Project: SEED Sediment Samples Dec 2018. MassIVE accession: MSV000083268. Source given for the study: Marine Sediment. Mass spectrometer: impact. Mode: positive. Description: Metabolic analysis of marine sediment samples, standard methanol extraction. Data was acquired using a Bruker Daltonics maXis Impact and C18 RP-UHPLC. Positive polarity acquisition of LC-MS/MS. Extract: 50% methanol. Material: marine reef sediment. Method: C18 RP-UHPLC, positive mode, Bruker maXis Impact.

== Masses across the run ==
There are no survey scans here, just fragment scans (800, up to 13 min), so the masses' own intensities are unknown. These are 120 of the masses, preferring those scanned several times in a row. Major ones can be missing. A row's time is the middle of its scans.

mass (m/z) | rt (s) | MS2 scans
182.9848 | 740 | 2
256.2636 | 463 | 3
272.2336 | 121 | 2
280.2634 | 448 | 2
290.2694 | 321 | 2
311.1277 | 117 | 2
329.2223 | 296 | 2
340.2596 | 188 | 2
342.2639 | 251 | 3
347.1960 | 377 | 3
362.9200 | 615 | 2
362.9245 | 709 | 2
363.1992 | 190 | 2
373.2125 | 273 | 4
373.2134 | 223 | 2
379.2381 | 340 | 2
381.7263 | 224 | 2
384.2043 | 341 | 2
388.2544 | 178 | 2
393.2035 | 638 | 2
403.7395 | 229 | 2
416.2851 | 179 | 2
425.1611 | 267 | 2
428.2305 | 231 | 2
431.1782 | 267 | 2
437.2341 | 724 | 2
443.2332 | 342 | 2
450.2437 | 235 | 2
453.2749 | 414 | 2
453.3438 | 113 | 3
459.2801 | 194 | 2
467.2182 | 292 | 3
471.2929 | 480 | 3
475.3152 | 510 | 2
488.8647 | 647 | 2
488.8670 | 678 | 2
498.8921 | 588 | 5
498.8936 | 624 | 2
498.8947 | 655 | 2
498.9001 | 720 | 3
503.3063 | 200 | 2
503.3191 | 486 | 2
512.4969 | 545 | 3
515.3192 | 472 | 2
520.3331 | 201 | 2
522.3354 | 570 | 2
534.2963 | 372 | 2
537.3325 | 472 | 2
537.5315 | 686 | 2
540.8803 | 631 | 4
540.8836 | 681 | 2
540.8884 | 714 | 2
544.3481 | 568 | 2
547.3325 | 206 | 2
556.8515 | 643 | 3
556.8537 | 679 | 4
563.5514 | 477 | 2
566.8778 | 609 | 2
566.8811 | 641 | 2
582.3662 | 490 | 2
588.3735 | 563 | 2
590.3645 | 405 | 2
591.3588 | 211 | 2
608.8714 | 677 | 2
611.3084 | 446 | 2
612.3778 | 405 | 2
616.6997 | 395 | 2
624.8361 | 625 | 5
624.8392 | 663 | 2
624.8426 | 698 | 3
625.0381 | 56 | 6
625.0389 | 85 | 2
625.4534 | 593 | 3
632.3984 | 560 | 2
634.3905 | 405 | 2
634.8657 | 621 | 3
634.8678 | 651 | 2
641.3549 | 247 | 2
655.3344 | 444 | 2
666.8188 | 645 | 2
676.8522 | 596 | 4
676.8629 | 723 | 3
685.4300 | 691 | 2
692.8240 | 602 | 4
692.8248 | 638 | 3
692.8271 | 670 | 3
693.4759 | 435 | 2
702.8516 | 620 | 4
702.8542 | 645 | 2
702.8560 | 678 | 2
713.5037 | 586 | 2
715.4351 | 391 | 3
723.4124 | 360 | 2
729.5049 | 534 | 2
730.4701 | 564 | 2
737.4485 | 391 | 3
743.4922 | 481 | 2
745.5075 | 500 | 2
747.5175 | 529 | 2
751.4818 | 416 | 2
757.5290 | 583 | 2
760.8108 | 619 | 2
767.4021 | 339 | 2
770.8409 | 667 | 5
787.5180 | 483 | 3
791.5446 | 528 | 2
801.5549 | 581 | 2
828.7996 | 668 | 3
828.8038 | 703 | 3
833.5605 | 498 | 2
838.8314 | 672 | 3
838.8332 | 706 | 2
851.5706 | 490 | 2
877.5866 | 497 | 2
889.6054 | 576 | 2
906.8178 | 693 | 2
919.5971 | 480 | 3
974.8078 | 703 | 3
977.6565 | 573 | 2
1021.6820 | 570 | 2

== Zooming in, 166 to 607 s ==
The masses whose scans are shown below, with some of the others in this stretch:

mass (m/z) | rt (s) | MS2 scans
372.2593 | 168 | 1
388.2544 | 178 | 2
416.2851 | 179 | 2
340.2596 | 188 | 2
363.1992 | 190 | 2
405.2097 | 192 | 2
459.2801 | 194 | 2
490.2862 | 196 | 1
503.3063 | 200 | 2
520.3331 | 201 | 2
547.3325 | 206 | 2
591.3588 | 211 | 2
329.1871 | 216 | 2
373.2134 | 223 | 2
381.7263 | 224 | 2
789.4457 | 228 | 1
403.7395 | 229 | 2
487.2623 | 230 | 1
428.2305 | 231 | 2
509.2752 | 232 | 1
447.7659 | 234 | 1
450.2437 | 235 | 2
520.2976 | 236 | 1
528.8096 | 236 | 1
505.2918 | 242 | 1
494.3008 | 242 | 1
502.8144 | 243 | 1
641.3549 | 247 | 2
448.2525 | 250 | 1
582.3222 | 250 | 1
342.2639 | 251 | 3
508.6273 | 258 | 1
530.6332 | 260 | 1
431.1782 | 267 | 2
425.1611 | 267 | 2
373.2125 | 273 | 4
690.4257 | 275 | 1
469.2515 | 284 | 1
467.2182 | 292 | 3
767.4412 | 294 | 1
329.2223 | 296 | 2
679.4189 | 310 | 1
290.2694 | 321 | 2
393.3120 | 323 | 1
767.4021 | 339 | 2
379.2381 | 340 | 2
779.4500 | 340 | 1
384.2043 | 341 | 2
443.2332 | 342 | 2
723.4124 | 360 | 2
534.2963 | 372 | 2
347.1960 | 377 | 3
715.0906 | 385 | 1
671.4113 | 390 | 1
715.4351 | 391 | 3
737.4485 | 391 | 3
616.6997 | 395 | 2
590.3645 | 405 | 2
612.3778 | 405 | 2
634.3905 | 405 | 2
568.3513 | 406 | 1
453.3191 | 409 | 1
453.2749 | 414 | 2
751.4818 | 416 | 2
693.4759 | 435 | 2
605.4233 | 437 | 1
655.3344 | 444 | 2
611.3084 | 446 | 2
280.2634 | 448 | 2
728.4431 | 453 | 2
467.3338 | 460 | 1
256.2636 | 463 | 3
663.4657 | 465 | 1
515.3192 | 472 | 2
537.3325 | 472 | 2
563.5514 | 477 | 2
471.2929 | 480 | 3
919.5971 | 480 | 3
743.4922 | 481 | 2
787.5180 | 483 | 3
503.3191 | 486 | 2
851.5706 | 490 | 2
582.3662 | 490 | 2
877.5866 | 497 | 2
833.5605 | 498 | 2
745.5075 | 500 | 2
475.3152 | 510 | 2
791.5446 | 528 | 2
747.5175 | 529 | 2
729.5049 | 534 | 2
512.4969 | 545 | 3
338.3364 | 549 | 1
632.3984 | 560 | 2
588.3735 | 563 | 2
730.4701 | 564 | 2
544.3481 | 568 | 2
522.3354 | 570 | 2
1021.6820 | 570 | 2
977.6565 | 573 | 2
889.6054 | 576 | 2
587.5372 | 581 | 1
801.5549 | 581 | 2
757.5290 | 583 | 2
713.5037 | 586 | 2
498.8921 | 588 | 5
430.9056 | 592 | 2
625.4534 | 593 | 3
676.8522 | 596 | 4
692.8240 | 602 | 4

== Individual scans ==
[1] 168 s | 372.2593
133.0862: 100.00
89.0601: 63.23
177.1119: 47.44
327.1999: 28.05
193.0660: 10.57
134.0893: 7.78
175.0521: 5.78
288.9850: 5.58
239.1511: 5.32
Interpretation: Ion C16H38NO8+, likely [M+NH4]+ of C16H34O8; structure open. Confidence 0.85.
Peak formulas, by exact mass: m/z 89.0601 C4H9O2+; m/z 133.0862 C6H13O3+; m/z 177.1119 C8H17O4+; m/z 327.1999 C14H31O8+ (C2H7N lost)

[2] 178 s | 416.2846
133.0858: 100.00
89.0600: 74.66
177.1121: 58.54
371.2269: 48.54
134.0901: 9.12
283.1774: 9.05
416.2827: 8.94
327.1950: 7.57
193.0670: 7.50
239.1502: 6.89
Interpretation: Ion C18H42NO9+, likely [M+NH4]+ of C18H38O9; structure open. Confidence 0.83. Class: Organooxygen compounds.
Peak formulas, by exact mass: m/z 89.0600 C4H9O2+; m/z 133.0858 C6H13O3+; m/z 177.1121 C8H17O4+; m/z 371.2269 C16H35O9+ (C2H7N lost); m/z 416.2827 C18H42NO9+ (precursor)
Candidates for C18H38O9 [M+NH4]+, with the chance of each: 3,6,9,12,15,18,21,24-octaoxahexacosan-1-ol, CCOCCOCCOCCOCCOCCOCCOCCOCCO: 0.41; other: 0.59

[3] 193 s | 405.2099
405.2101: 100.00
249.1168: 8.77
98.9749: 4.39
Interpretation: Ion formula C17H34NaO9+; adduct and structure open. Another ion of the same compound would help confirm this.

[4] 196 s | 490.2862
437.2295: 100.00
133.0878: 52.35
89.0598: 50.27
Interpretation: Best ion formula, uncertain: C20H44NO12+. This scan alone may not settle the call. Confidence 0.76.
Peak formulas, by exact mass: m/z 89.0598 C4H9O2+

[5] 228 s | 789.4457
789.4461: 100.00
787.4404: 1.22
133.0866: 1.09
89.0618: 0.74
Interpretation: Best ion formula, uncertain: C34H70NaO18+. This scan alone may not settle the call.

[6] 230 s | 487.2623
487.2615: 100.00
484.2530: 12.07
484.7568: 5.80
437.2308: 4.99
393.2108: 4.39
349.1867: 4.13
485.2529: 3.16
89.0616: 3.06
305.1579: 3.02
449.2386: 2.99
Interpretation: Unassigned.

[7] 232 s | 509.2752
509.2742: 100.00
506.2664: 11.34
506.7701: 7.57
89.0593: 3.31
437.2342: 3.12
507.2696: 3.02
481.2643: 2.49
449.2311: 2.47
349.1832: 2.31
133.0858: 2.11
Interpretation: Low-mass fragments fit 133.0858 C6H13O3+, 89.0593 C4H9O2+. Commonly read as 133.0858 (polyethylene glycol unit), 89.0593 (polyethylene glycol unit), though other structures fit.

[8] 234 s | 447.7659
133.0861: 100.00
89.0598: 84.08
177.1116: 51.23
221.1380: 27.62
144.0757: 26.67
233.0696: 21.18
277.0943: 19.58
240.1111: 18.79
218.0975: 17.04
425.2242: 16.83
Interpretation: Low-mass fragments fit 133.0861 C6H13O3+, 89.0598 C4H9O2+. Commonly read as 133.0861 (polyethylene glycol unit), 89.0598 (polyethylene glycol unit), though other structures fit.

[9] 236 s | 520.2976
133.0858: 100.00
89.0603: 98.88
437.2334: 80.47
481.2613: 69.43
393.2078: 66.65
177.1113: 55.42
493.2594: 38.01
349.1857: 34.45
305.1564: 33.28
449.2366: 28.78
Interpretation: Low-mass fragments fit 133.0858 C6H13O3+. Commonly read as 133.0858 (polyethylene glycol unit), though other structures fit.

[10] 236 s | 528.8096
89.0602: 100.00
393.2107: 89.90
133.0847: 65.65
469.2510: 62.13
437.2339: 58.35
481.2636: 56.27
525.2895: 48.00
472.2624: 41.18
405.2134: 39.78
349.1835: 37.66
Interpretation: Low-mass fragments fit 89.0602 C4H9O2+. Commonly read as 89.0602 (polyethylene glycol unit), though other structures fit.

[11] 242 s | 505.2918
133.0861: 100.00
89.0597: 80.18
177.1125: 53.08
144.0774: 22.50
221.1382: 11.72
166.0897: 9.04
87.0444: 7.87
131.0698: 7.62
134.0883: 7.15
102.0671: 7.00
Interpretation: Low-mass fragments fit 133.0861 C6H13O3+, 131.0698 C6H11O3+, 89.0597 C4H9O2+, 87.0444 C4H7O2+. Commonly read as 133.0861 (polyethylene glycol unit), 89.0597 (polyethylene glycol unit), though other structures fit.

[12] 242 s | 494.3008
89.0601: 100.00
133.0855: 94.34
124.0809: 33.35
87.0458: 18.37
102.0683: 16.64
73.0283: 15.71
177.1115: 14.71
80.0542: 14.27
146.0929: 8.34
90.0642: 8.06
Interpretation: Low-mass fragments fit 133.0855 C6H13O3+, 89.0601 C4H9O2+, 73.0283 C3H5O2+. Commonly read as 133.0855 (polyethylene glycol unit), 89.0601 (polyethylene glycol unit), though other structures fit.

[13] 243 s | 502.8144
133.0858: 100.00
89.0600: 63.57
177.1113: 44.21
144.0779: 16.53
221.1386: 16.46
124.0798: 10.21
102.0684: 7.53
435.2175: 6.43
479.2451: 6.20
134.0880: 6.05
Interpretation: Low-mass fragments fit 133.0858 C6H13O3+, 89.0600 C4H9O2+. Commonly read as 133.0858 (polyethylene glycol unit), 89.0600 (polyethylene glycol unit), though other structures fit.

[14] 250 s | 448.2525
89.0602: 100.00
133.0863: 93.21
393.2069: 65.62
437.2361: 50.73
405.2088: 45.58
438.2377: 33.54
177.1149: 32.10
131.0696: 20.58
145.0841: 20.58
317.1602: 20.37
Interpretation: Low-mass fragments fit 133.0863 C6H13O3+, 89.0602 C4H9O2+. Commonly read as 133.0863 (polyethylene glycol unit), 89.0602 (polyethylene glycol unit), though other structures fit.

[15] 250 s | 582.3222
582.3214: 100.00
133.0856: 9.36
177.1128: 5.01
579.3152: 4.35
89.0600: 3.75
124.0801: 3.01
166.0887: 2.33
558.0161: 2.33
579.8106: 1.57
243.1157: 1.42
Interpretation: Low-mass fragments fit 133.0856 C6H13O3+, 89.0600 C4H9O2+. Commonly read as 133.0856 (polyethylene glycol unit), 89.0600 (polyethylene glycol unit), though other structures fit.

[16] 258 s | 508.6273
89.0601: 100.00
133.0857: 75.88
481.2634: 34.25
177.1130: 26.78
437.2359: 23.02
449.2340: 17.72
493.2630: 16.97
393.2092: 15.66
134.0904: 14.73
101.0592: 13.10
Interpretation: Low-mass fragments fit 133.0857 C6H13O3+, 89.0601 C4H9O2+. Commonly read as 133.0857 (polyethylene glycol unit), 89.0601 (polyethylene glycol unit), though other structures fit.

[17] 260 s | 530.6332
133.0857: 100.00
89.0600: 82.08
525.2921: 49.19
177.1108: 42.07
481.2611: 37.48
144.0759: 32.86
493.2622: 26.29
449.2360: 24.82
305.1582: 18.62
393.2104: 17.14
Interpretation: Low-mass fragments fit 133.0857 C6H13O3+, 89.0600 C4H9O2+. Commonly read as 133.0857 (polyethylene glycol unit), 89.0600 (polyethylene glycol unit), though other structures fit.

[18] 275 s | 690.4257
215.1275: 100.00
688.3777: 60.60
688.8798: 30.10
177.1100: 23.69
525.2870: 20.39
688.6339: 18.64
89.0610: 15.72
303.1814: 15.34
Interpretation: Ion formula C31H64NO15+; adduct and structure open. This scan alone may not settle the call. Some main peaks are unassigned, so the spectrum may be mixed.

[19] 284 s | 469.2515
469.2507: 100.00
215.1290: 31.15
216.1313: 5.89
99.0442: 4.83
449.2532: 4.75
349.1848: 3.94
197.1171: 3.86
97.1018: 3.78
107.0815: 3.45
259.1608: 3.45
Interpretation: Low-mass fragments fit 107.0815 C3H11N2O2+, 99.0442 C5H7O2+.

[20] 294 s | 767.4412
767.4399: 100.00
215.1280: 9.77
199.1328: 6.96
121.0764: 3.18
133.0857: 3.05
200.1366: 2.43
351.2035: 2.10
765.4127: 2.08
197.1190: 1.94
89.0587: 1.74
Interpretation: Low-mass fragments fit 133.0857 C6H13O3+, 121.0764 C7H9N2+. Commonly read as 133.0857 (polyethylene glycol unit), though other structures fit.

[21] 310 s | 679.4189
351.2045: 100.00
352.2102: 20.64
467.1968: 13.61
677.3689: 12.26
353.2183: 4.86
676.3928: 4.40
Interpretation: Best ion formula, uncertain: C40H56N4NaO4+. Confidence 0.56.
Peak formulas, by exact mass: m/z 351.2045 C20H28N2NaO2+

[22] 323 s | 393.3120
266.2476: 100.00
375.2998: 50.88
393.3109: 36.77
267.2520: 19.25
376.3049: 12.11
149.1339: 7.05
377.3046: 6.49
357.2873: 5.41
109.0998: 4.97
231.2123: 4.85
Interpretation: Neutral losses: H2O to 375.2998. Candidate ion formulas, none certain: C23H41N2O3+ 0.69. Top candidate: [M+H]+ of C23H40N2O3. Under C23H41N2O3+: assigned product ions: 375.2998 C23H39N2O2+, 266.2476 C17H32NO+.

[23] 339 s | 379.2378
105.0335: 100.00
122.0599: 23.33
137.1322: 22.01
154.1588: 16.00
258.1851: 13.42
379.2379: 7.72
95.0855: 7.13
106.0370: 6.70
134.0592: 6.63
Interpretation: Tentatively N-[(5-benzamido-1,3,3-trimethylcyclohexyl)methyl]benzamide, CC1(C)CC(NC(=O)c2ccccc2)CC(C)(CNC(=O)c2ccccc2)C1 (C24H30N2O2, [M+H]+). Confidence 0.65.
Peak formulas, by exact mass: m/z 95.0855 C7H11+; m/z 105.0335 C7H5O+; m/z 122.0599 C7H8NO+; m/z 134.0592 C8H8NO+; m/z 137.1322 C10H17+; m/z 154.1588 C10H20N+; m/z 258.1851 C17H24NO+; m/z 379.2379 C24H31N2O2+ (precursor)
Candidates for C24H30N2O2 [M+H]+, with the chance of each: N-[(5-benzamido-1,3,3-trimethylcyclohexyl)methyl]benzamide, CC1(C)CC(NC(=O)c2ccccc2)CC(C)(CNC(=O)c2ccccc2)C1: 0.65; N-[4-(2-benzamidopropan-2-yl)-1-methylcyclohexyl]benzamide, CC1(NC(=O)c2ccccc2)CCC(C(C)(C)NC(=O)c2ccccc2)CC1: 0.04; other: 0.31

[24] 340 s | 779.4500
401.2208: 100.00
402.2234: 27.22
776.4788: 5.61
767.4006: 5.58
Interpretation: Appears at about the same time as scan 23, and together they fit one molecule, C24H30N2O2, as [M+H]+ there and [2M+Na]+ here. Tentatively N-[(5-benzamido-1,3,3-trimethylcyclohexyl)methyl]benzamide, CC1(C)CC(NC(=O)c2ccccc2)CC(C)(CNC(=O)c2ccccc2)C1 (C24H30N2O2, [2M+Na]+). Another ion of the same compound would help confirm this. Confidence 0.59.

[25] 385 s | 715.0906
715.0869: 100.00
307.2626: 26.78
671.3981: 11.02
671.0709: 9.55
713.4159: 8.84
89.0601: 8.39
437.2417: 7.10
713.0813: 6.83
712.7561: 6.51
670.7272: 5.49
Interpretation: Low-mass fragments fit 89.0601 C4H9O2+. Commonly read as 89.0601 (polyethylene glycol unit), though other structures fit.

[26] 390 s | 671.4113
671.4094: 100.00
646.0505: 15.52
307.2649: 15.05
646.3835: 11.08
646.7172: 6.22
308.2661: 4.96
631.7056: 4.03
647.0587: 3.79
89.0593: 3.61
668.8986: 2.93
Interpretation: Low-mass fragments fit 89.0593 C4H9O2+. Commonly read as 89.0593 (polyethylene glycol unit), though other structures fit.

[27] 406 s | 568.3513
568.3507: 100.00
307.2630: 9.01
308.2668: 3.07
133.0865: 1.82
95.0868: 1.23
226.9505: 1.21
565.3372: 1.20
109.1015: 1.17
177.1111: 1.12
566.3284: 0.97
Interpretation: Low-mass fragments fit 109.1015 C8H13+.

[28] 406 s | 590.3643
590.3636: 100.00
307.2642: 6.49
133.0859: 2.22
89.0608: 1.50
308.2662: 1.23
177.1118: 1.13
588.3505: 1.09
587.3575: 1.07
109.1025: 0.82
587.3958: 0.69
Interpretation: Low-mass fragments fit 133.0859 C6H13O3+. Commonly read as 133.0859 (polyethylene glycol unit), though other structures fit.

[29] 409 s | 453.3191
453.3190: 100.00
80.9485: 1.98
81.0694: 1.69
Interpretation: Best ion formula, uncertain: C24H46NaO6+. This scan alone may not settle the call.

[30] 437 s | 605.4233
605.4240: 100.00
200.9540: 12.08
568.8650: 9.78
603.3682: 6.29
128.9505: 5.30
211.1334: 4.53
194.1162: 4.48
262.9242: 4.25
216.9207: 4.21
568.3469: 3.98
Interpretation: Best ion formula, uncertain: C30H62NaO10+. Another ion of the same compound would help confirm this.

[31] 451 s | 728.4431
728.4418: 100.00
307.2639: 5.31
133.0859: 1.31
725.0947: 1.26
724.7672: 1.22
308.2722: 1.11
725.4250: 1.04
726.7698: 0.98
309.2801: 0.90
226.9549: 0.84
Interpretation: Low-mass fragments fit 133.0859 C6H13O3+. Commonly read as 133.0859 (polyethylene glycol unit), though other structures fit.

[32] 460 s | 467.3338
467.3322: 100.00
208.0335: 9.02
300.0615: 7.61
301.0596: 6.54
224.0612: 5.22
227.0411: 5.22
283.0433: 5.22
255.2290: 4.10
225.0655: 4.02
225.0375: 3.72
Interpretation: Likely siloxane background ion. This scan alone may not settle the call. Confidence 0.93.

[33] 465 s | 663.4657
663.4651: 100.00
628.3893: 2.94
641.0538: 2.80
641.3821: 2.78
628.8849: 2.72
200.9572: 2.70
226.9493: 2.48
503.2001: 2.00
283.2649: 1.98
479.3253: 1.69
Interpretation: Best ion formula, uncertain: C33H68NaO11+. Another ion of the same compound would help confirm this.

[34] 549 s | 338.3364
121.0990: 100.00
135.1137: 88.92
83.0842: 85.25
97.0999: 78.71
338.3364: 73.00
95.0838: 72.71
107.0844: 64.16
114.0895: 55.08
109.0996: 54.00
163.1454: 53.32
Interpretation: Not annotated.

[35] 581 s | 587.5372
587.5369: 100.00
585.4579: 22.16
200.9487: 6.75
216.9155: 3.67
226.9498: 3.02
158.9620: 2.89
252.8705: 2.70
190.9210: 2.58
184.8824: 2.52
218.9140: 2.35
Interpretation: Likely inorganic or metal-containing ion. Confidence 0.80.

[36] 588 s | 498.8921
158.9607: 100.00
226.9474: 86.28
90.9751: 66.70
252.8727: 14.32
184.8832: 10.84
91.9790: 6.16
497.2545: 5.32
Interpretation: Likely inorganic or metal-containing ion. Confidence 0.80.

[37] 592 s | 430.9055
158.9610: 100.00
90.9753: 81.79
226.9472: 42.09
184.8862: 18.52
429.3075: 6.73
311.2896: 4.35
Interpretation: Likely inorganic or metal-containing ion. Confidence 0.80.

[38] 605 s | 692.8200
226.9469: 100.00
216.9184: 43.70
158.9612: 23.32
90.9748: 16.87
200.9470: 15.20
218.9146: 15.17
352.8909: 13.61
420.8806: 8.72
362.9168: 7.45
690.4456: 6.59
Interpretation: Likely inorganic or metal-containing ion. Confidence 0.80.

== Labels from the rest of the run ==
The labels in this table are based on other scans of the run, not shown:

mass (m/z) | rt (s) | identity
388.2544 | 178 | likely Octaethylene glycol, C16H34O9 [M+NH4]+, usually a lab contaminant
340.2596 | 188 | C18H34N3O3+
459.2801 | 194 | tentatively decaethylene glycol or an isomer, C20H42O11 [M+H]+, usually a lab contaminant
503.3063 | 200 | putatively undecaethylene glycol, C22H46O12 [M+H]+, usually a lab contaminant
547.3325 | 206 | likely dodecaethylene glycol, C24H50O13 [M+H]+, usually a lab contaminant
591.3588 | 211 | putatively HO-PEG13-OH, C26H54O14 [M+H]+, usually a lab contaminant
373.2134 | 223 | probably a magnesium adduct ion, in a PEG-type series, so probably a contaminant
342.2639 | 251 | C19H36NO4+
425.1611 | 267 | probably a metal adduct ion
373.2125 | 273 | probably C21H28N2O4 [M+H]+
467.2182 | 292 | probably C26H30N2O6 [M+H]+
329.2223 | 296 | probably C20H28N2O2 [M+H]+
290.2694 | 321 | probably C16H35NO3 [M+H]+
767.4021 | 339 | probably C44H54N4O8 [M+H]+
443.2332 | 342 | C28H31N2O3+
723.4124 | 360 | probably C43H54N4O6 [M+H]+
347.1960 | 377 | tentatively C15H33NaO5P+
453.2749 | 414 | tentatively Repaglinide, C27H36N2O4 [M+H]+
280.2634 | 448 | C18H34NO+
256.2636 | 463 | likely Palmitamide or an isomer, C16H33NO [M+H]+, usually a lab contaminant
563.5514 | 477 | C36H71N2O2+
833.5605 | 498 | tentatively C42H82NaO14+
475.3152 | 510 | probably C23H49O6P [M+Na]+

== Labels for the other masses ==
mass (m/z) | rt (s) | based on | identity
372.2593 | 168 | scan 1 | probably C16H34O8 [M+NH4]+, in a PEG-type series, so probably a contaminant
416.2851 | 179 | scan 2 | probably C18H38O9 [M+NH4]+, in a PEG-type series, so probably a contaminant
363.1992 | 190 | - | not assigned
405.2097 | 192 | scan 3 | probably C17H34NaO9+
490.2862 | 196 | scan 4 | tentatively C20H44NO12+
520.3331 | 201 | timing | probably [M+NH4]+ of the molecule that gives 503.3063 (putatively undecaethylene glycol), usually a lab contaminant
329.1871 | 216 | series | probably a PEG-type polymer or detergent, one of a series 44.026 Da apart in neutral mass
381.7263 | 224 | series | probably a PEG-type polymer or detergent, one of a series 44.026 Da apart in neutral mass
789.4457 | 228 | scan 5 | tentatively C34H70NaO18+
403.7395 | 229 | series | probably a PEG-type polymer or detergent, one of a series 44.026 Da apart in neutral mass
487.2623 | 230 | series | probably a PEG-type polymer or detergent, one of a series 44.026 Da apart in neutral mass
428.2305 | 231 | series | probably a PEG-type polymer or detergent, one of a series 44.026 Da apart in neutral mass
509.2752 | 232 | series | probably a PEG-type polymer or detergent, one of a series 44.026 Da apart in neutral mass
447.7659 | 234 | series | probably a PEG-type polymer or detergent, one of a series 44.026 Da apart in neutral mass
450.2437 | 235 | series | probably a PEG-type polymer or detergent, one of a series 44.026 Da apart in neutral mass
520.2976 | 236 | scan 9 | not assigned
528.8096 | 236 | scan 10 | not assigned
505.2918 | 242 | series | probably a PEG-type polymer or detergent, one of a series 44.026 Da apart in neutral mass
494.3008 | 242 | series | probably a PEG-type polymer or detergent, one of a series 44.026 Da apart in neutral mass
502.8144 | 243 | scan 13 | not assigned
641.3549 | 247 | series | probably a PEG-type polymer or detergent, one of a series 44.026 Da apart in neutral mass
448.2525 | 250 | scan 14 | not assigned
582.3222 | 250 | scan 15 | not assigned
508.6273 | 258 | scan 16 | not assigned
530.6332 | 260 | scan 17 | not assigned
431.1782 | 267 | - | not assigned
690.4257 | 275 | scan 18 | probably C31H64NO15+ (the spectrum may be mixed)
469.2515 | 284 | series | probably a PEG-type polymer or detergent, one of a series 44.026 Da apart in neutral mass
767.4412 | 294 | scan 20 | not assigned
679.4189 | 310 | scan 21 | tentatively C40H56N4NaO4+
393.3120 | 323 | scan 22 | not assigned
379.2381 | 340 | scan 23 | tentatively N-[(5-benzamido-1,3,3-trimethylcyclohexyl)methyl]benzamide, C24H30N2O2 [M+H]+, usually a lab contaminant
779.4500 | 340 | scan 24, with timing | probably [2M+Na]+ of the molecule that gives 379.2381 (C24H30N2O2), usually a lab contaminant
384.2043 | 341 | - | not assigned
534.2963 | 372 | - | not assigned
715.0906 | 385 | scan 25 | not assigned
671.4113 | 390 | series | probably a PEG-type polymer or detergent, one of a series 44.026 Da apart in neutral mass
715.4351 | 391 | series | probably a PEG-type polymer or detergent, one of a series 44.026 Da apart in neutral mass
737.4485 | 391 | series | probably a PEG-type polymer or detergent, one of a series 44.026 Da apart in neutral mass
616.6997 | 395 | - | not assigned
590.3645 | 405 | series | probably a PEG-type polymer or detergent, one of a series 44.026 Da apart in neutral mass
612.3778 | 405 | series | probably a PEG-type polymer or detergent, one of a series 44.026 Da apart in neutral mass
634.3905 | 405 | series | probably a PEG-type polymer or detergent, one of a series 44.026 Da apart in neutral mass
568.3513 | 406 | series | probably a PEG-type polymer or detergent, one of a series 44.026 Da apart in neutral mass
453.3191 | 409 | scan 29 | tentatively C24H46NaO6+
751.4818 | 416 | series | probably a PEG-type polymer or detergent, one of a series 44.026 Da apart in neutral mass
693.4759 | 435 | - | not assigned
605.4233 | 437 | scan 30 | tentatively C30H62NaO10+
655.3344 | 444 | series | probably a PEG-type polymer or detergent, one of a series 44.026 Da apart in neutral mass
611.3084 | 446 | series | probably a PEG-type polymer or detergent, one of a series 44.026 Da apart in neutral mass
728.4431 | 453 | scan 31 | not assigned
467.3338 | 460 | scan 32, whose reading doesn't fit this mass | not assigned
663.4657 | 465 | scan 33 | tentatively C33H68NaO11+
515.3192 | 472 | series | probably a PEG-type polymer or detergent, one of a series 44.026 Da apart in neutral mass
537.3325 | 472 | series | probably a PEG-type polymer or detergent, one of a series 44.026 Da apart in neutral mass
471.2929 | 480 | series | probably a PEG-type polymer or detergent, one of a series 44.026 Da apart in neutral mass
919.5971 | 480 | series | probably a PEG-type polymer or detergent, one of a series 44.026 Da apart in neutral mass
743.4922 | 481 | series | probably a PEG-type polymer or detergent, one of a series 44.026 Da apart in neutral mass
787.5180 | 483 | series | probably a PEG-type polymer or detergent, one of a series 44.026 Da apart in neutral mass
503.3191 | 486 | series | probably a PEG-type polymer or detergent, one of a series 44.026 Da apart in neutral mass
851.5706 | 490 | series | probably a PEG-type polymer or detergent, one of a series 44.026 Da apart in neutral mass
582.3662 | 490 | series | probably a PEG-type polymer or detergent, one of a series 44.026 Da apart in neutral mass
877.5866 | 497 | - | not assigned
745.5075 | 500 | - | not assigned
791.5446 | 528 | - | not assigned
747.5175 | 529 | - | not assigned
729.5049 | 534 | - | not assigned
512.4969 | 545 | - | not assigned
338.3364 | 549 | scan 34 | not assigned
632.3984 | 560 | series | probably a PEG-type polymer or detergent, one of a series 44.026 Da apart in neutral mass
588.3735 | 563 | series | probably a PEG-type polymer or detergent, one of a series 44.026 Da apart in neutral mass
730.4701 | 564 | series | probably a PEG-type polymer or detergent, one of a series 44.026 Da apart in neutral mass
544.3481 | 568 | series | probably a PEG-type polymer or detergent, one of a series 44.026 Da apart in neutral mass
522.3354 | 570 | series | probably a PEG-type polymer or detergent, one of a series 44.026 Da apart in neutral mass
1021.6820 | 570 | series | probably a PEG-type polymer or detergent, one of a series 44.026 Da apart in neutral mass
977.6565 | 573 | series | probably a PEG-type polymer or detergent, one of a series 44.026 Da apart in neutral mass
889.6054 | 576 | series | probably a PEG-type polymer or detergent, one of a series 44.026 Da apart in neutral mass
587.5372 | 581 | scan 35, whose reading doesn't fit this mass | not assigned
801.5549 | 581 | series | probably a PEG-type polymer or detergent, one of a series 44.026 Da apart in neutral mass
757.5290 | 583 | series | probably a PEG-type polymer or detergent, one of a series 44.026 Da apart in neutral mass
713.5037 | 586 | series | probably a PEG-type polymer or detergent, one of a series 44.026 Da apart in neutral mass
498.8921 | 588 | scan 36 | probably an inorganic or metal-containing ion
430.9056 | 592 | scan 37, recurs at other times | probably an inorganic or metal-containing ion (perhaps background, or a peak's tail)
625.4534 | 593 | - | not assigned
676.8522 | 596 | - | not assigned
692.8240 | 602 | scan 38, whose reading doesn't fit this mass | not assigned

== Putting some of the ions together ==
- At 200 s, 2 masses probably come from one molecule, putatively undecaethylene glycol (C22H46O12), usually a lab contaminant: 503.3063 [M+H]+ and 520.3331 [M+NH4]+.
- At 340 s, 2 masses probably come from one molecule, tentatively N-[(5-benzamido-1,3,3-trimethylcyclohexyl)methyl]benzamide (C24H30N2O2), usually a lab contaminant: 379.2381 [M+H]+ and 779.4500 [2M+Na]+.